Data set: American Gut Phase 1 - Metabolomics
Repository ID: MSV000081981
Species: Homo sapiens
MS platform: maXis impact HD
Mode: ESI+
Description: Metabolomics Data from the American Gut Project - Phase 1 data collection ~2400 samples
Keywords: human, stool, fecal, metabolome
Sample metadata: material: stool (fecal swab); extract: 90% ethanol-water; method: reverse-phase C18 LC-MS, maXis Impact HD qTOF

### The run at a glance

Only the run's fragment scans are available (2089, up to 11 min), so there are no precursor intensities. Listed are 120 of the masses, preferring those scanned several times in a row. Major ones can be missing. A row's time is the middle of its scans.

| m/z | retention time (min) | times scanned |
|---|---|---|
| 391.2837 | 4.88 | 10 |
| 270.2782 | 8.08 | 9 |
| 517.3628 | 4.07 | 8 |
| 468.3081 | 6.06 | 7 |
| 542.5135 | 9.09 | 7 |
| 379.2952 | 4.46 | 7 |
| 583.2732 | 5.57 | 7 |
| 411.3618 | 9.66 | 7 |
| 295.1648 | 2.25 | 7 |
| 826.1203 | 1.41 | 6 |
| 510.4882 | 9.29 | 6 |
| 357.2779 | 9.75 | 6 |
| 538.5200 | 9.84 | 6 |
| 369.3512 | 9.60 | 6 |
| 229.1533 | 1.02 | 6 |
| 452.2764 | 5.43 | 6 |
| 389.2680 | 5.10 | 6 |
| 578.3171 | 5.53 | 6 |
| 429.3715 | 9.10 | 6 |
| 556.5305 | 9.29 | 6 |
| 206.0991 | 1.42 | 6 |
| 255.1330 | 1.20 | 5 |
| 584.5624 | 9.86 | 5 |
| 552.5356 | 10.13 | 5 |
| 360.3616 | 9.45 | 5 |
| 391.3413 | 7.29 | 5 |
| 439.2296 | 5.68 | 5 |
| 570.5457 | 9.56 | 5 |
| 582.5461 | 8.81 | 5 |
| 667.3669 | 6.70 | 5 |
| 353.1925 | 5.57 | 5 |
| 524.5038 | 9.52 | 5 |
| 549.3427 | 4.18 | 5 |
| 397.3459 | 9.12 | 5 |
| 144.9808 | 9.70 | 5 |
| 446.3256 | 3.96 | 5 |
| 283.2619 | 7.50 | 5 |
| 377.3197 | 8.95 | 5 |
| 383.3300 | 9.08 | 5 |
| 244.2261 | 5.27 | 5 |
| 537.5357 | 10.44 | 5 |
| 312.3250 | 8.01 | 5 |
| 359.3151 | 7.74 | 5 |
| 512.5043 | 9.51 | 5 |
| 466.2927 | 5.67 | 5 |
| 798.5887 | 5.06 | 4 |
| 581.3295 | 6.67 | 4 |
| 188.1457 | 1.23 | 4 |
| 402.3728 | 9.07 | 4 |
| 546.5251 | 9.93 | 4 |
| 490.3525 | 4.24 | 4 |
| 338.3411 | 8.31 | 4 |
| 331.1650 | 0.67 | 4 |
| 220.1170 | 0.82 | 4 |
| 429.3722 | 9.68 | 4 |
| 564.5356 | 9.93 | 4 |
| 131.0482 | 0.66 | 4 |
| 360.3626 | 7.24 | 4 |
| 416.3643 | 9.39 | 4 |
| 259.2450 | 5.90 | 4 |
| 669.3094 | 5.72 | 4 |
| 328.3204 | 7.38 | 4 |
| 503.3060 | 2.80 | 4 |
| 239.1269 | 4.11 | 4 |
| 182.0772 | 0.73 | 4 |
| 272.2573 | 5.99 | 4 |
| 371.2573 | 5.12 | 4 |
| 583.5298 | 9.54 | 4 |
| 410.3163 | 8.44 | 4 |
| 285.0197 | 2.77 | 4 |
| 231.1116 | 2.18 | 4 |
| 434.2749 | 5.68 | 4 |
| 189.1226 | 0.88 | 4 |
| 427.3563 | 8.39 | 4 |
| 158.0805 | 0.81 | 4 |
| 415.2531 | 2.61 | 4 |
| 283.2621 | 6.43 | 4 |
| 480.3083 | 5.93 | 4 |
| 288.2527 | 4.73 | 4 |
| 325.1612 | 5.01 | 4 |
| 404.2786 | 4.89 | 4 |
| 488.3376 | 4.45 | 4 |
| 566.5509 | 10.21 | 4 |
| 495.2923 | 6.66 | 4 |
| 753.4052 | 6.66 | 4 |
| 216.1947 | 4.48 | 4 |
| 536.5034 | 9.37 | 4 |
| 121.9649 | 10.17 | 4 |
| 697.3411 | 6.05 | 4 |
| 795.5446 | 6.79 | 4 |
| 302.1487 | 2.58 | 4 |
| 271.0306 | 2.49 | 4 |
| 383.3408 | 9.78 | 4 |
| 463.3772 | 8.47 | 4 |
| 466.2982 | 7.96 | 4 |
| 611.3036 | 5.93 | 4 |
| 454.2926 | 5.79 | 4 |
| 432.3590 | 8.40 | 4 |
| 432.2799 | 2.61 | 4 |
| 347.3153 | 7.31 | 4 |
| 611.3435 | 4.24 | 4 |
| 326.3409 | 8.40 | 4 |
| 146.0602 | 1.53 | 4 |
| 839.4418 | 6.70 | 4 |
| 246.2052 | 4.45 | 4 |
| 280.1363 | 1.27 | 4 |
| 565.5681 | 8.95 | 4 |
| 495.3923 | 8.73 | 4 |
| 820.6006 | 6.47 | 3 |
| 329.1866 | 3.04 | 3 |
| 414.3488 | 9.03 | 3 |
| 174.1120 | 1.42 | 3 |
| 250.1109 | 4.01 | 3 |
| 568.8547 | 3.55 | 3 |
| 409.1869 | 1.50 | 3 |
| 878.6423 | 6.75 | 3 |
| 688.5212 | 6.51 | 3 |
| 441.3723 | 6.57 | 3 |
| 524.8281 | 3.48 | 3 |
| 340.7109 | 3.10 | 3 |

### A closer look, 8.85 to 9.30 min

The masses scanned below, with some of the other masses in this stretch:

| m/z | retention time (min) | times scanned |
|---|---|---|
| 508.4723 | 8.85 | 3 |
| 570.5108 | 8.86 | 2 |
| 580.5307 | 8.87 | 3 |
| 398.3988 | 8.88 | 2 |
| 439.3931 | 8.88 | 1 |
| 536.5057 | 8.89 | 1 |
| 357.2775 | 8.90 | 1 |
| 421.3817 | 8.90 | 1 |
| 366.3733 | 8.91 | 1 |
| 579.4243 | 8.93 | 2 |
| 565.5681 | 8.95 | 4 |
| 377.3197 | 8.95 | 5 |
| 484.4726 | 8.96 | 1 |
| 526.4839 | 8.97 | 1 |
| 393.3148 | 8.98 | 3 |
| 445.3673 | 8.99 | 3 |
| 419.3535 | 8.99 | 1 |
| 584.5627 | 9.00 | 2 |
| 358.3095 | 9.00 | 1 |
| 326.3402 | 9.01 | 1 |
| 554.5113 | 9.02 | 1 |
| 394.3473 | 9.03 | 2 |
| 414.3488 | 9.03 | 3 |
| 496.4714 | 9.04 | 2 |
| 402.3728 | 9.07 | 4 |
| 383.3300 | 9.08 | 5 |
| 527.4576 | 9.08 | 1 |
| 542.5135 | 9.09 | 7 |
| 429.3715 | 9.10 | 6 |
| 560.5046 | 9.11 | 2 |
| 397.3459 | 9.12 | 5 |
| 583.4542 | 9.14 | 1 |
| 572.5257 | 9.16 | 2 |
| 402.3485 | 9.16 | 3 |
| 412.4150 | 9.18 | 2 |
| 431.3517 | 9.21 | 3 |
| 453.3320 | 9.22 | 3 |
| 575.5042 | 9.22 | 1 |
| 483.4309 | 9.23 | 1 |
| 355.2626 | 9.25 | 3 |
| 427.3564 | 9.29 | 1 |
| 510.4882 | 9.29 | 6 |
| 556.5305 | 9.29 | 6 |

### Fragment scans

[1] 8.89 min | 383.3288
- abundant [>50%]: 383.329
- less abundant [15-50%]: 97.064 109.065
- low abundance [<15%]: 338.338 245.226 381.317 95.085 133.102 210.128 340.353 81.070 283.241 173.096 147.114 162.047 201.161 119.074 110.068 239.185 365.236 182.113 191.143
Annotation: Ion formula probably C27H43O+. (p = 0.85). Likely class: Steroids and steroid derivatives. This scan alone may not settle the call.
Fragment ions: 81.070 = C6H9+; 95.085 = C7H11+; 97.064 = C6H9O+; 109.065 = C7H9O+; 173.096 = C12H13O+; 191.143 = C13H19O+; 201.161 = C15H21+; 245.226 = C18H29+; 283.241 = C21H31+; 383.329 = C27H43O+ precursor
Ranked candidates for C27H42O [M+H]+: CC(C)CCCC(C)C1CCC2C3=CCC4=CC(=O)CCC4(C)C3CCC21C (0.10); CC(=CCCC(C)C)C1CCC2C3CCC4=CC(=O)CCC4(C)C3CCC12C (0.04); CC(C)CCCC(C)C1=CCC2C3CCC4=CC(=O)CCC4(C)C3CCC12C (0.03); CCC(C)C=CC(C)C1CCC2C3CCC4=CC(=O)CCC4(C)C3CCC12C (0.03); C=C(CCCC(C)C)C1CCC2C3CCC4=CC(=O)CCC4(C)C3CCC12C (0.03); something else (0.77)

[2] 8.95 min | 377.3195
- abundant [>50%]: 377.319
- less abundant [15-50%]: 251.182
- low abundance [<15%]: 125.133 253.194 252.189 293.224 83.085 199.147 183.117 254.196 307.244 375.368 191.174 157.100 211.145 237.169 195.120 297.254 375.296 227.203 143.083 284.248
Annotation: Ion formula probably C28H41+. This scan alone may not settle the call.

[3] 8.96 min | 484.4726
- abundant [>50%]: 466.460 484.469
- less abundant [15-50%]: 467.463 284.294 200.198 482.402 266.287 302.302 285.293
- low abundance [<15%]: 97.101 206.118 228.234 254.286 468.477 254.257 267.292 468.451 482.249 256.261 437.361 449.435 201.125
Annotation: C30H61NO3, [M+H]+: Cer 30:0;O2 or an isomer (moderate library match). (ceramide).
Fragment ions: 97.101 = C7H13+; 200.198 = C12H26NO+; 284.294 = C18H38NO+; 302.302 = C18H40NO2+; 466.460 = C30H60NO2+ loss of H2O; 484.469 = C30H62NO3+ precursor

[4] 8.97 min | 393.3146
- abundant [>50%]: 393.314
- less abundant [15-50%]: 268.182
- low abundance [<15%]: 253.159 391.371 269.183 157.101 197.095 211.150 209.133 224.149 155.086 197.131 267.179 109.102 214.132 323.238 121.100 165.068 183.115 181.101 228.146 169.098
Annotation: Ion C28H41O+, likely [M+H]+ of C28H40O; structure open. This scan alone may not settle the call. (p = 0.82).
Fragment ions: 121.100 = C9H13+; 155.086 = C12H11+; 157.101 = C12H13+; 165.068 = C13H9+; 181.101 = C14H13+; 183.115 = C14H15+; 197.095 = C14H13O+; 197.131 = C15H17+; 253.159 = C18H21O+; 393.314 = C28H41O+ precursor
Ranked candidates for C28H40O [M+H]+: Ergosta-4,6,8(14),22-tetraen-3-one, CC(C)C(C)C=CC(C)C1CCC2=C3C=CC4=CC(=O)CCC4(C)C3CCC21C (0.38); C=CC(=CC=CC)OCC=C(C)C=CC=C(C)C=CC1=C(C)C(C)CCC1(C)C (0.03); something else (0.59)

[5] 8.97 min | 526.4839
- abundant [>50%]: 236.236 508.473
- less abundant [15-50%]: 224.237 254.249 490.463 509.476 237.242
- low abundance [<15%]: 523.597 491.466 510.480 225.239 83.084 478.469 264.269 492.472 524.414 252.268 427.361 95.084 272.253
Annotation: Composition C32H64NO4+; not identified further. (p = 1.00).
Fragment ions: 83.084 = C6H11+; 95.084 = C7H11+; 224.237 = C15H30N+; 236.236 = C16H30N+; 252.268 = C17H34N+; 508.473 = C32H62NO3+ loss of H2O

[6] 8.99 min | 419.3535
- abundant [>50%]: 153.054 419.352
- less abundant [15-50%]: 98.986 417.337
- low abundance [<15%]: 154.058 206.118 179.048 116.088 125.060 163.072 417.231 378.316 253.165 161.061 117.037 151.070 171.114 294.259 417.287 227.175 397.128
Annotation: Ion C27H47O3+, likely [M+H]+ of C27H46O3; structure open. This scan alone may not settle the call. (p = 0.71).
Fragment ions: 125.060 = C7H9O2+; 153.054 = C8H9O3+; 419.352 = C27H47O3+ precursor

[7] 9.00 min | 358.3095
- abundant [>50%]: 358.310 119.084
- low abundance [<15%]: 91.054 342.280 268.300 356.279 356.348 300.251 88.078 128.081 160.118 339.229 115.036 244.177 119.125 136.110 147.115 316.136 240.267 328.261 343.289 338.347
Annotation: Ion formula probably C24H40NO+. (p = 0.72).
Fragment ions: 91.054 = C7H7+; 119.084 = C9H11+; 136.110 = C9H14N+; 147.115 = C11H15+; 240.267 = C16H34N+; 328.261 = C22H34NO+ loss of C2H6; 358.310 = C24H40NO+ precursor

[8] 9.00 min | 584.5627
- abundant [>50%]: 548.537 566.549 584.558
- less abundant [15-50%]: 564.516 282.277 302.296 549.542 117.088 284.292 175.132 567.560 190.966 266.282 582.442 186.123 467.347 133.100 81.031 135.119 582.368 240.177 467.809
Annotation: Ion C36H74NO4+, likely [M+H]+ of C36H73NO4; structure open. (p = 0.70).
Fragment ions: 133.100 = C10H13+; 175.132 = C9H19O3+; 266.282 = C18H36N+; 282.277 = C18H36NO+; 284.292 = C18H38NO+; 548.537 = C36H70NO2+ loss of 2 H2O; 566.549 = C36H72NO3+ loss of H2O; 584.558 = C36H74NO4+ precursor

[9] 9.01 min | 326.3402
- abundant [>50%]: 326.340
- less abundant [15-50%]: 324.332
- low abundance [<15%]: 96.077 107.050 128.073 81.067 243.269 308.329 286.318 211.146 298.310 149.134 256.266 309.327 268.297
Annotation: Ion formula probably C21H44NO+. This scan alone may not settle the call.

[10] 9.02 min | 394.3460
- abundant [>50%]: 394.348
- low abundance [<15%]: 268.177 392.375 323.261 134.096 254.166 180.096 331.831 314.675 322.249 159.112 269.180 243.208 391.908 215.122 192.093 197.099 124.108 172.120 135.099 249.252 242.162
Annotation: Ion formula probably C28H44N+. This scan alone may not settle the call.

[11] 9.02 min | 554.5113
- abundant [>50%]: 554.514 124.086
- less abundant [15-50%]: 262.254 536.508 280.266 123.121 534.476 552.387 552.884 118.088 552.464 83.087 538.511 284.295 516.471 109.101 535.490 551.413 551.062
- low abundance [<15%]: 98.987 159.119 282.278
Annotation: Composition C34H68NO4+; not identified further. This scan alone may not settle the call. Much of the strong signal is not assigned to this ion.

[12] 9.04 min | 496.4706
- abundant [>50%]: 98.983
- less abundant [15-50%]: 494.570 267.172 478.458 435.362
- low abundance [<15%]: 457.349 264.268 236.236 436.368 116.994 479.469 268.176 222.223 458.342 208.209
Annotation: Composition C31H62NO3+; not identified further. Much of the strong signal is not assigned to this ion.

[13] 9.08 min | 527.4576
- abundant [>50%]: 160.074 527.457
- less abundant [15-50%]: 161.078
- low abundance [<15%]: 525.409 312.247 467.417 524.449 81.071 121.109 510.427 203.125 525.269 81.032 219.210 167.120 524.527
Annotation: [M+H]+ of C34H58N2O2; a weak lead is N-lignoceroyl-5-hydroxytryptamide, CCCCCCCCCCCCCCCCCCCCCCCC(=O)NCCc1c[nH]c2ccc(O)cc12 or something close to it. (p = 0.52). Likely class: Indoles and derivatives.
Fragment ions: 81.032 = C5H5O+; 81.071 = C6H9+; 160.074 = C10H10NO+; 219.210 = C16H27+; 510.427 = C34H56NO2+ loss of NH3; 527.457 = C34H59N2O2+ precursor

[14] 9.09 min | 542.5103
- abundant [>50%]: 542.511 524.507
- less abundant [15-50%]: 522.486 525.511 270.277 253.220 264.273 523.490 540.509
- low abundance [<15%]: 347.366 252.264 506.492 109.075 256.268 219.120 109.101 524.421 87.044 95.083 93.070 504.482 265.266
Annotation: Composition C33H68NO4+; not identified further. This scan alone may not settle the call.

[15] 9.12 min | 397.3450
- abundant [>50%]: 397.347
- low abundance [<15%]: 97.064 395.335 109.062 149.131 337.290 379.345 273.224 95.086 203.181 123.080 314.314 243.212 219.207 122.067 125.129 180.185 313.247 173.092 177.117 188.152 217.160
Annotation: Ion formula probably C28H45O+.

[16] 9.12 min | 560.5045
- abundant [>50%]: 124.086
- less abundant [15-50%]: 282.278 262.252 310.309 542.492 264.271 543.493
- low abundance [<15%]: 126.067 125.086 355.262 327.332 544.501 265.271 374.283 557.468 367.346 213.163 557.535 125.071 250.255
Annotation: Composition C36H66NO3+; not identified further. (p = 0.91). Likely class: Sphingolipids.
Fragment ions: 213.163 = C16H21+; 262.252 = C18H32N+; 282.278 = C18H36NO+; 310.309 = C20H40NO+; 542.492 = C36H64NO2+ loss of H2O

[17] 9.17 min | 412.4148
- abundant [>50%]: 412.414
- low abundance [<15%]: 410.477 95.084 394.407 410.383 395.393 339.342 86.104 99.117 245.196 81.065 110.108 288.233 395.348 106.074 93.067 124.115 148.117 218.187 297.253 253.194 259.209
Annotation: Ion formula probably C26H54NO2+.

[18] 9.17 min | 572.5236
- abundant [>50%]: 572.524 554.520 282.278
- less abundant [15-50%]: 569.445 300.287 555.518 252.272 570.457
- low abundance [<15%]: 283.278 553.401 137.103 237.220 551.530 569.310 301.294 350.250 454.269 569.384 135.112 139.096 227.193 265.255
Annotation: Ion formula probably C34H70NO5+.

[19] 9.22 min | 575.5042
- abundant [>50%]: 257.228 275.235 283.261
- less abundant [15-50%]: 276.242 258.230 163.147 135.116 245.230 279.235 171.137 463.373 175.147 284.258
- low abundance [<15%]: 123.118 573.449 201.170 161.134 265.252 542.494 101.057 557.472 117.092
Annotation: Ion formula probably C37H67O4+. (p = 0.58).
Fragment ions: 135.116 = C10H15+; 163.147 = C12H19+; 171.137 = C10H19O2+; 175.147 = C13H19+; 265.252 = C18H33O+; 275.235 = C19H31O+; 283.261 = C18H35O2+; 463.373 = C29H51O4+

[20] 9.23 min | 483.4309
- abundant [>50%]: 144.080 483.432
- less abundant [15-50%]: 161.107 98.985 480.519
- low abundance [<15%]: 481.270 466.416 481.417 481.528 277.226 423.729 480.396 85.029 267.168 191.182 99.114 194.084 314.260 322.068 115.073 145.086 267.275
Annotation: [M+H]+ of C32H54N2O; probably Tryptamide 482.4, CCCCCCCCCCCCCCCCCCCCCC(=O)NCCc1c[nH]c2ccccc12 or a near isomer. (p = 0.74). Likely class: Indoles and derivatives.
Fragment ions: 144.080 = C10H10N+; 161.107 = C10H13N2+; 277.226 = C17H29N2O+; 483.432 = C32H55N2O+ precursor

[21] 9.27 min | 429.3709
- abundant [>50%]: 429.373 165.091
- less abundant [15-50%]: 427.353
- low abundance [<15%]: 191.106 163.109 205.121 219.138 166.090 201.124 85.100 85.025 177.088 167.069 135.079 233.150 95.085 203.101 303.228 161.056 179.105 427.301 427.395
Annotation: Composition C29H49O2+; not identified further. (p = 0.99).
Fragment ions: 85.100 = C6H13+; 95.085 = C7H11+; 135.079 = C9H11O+; 165.091 = C10H13O2+; 179.105 = C11H15O2+; 191.106 = C12H15O2+; 205.121 = C13H17O2+; 219.138 = C14H19O2+; 233.150 = C15H21O2+; 303.228 = C20H31O2+; 429.373 = C29H49O2+ precursor

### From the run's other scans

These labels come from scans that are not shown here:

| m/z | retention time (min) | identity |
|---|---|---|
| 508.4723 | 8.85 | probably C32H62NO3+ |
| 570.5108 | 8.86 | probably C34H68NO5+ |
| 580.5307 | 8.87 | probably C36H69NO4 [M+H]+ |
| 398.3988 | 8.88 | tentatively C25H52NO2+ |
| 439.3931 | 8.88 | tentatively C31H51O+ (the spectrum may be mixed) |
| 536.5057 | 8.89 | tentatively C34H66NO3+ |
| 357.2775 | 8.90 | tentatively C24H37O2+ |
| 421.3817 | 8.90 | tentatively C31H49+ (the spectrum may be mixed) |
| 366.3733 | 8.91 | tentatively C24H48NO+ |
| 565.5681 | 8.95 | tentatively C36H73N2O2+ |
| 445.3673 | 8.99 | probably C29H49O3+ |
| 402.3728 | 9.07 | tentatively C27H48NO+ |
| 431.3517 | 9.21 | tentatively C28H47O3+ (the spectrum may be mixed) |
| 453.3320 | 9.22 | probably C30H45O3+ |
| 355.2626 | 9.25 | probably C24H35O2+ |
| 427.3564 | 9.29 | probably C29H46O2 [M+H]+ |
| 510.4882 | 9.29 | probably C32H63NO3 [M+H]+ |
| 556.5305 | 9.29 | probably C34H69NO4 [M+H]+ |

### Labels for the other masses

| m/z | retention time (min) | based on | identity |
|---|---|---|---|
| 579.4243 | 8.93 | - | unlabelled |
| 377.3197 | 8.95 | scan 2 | tentatively C28H41+ |
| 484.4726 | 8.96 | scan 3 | tentatively Cer 30:0;O2 or an isomer, C30H61NO3 [M+H]+ |
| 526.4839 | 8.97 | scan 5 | C32H64NO4+ |
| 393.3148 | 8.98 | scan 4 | probably C28H40O [M+H]+ |
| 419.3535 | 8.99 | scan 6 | probably C27H46O3 [M+H]+ |
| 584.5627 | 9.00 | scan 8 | probably C36H73NO4 [M+H]+ |
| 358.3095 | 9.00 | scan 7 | tentatively C24H40NO+ |
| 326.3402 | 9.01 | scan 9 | tentatively C21H44NO+ |
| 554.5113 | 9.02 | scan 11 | probably C34H68NO4+ (the spectrum may be mixed) |
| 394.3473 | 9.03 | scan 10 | tentatively C28H44N+ |
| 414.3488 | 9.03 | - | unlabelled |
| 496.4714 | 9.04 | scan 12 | probably C31H62NO3+ (the spectrum may be mixed) |
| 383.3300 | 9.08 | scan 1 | tentatively C27H43O+ |
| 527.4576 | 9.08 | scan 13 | tentatively N-lignoceroyl-5-hydroxytryptamide or an isomer, C34H58N2O2 [M+H]+ |
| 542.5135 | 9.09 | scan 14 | probably C33H68NO4+ |
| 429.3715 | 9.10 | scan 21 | C29H49O2+ |
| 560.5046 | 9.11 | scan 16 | C36H66NO3+ |
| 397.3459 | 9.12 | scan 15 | tentatively C28H45O+ |
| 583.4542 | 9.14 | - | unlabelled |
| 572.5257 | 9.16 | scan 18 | tentatively C34H70NO5+ |
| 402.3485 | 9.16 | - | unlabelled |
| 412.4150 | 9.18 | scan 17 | tentatively C26H54NO2+ |
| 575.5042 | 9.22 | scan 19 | tentatively C37H67O4+ |
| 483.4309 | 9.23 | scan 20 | likely Tryptamide 482.4 or an isomer, C32H54N2O [M+H]+ |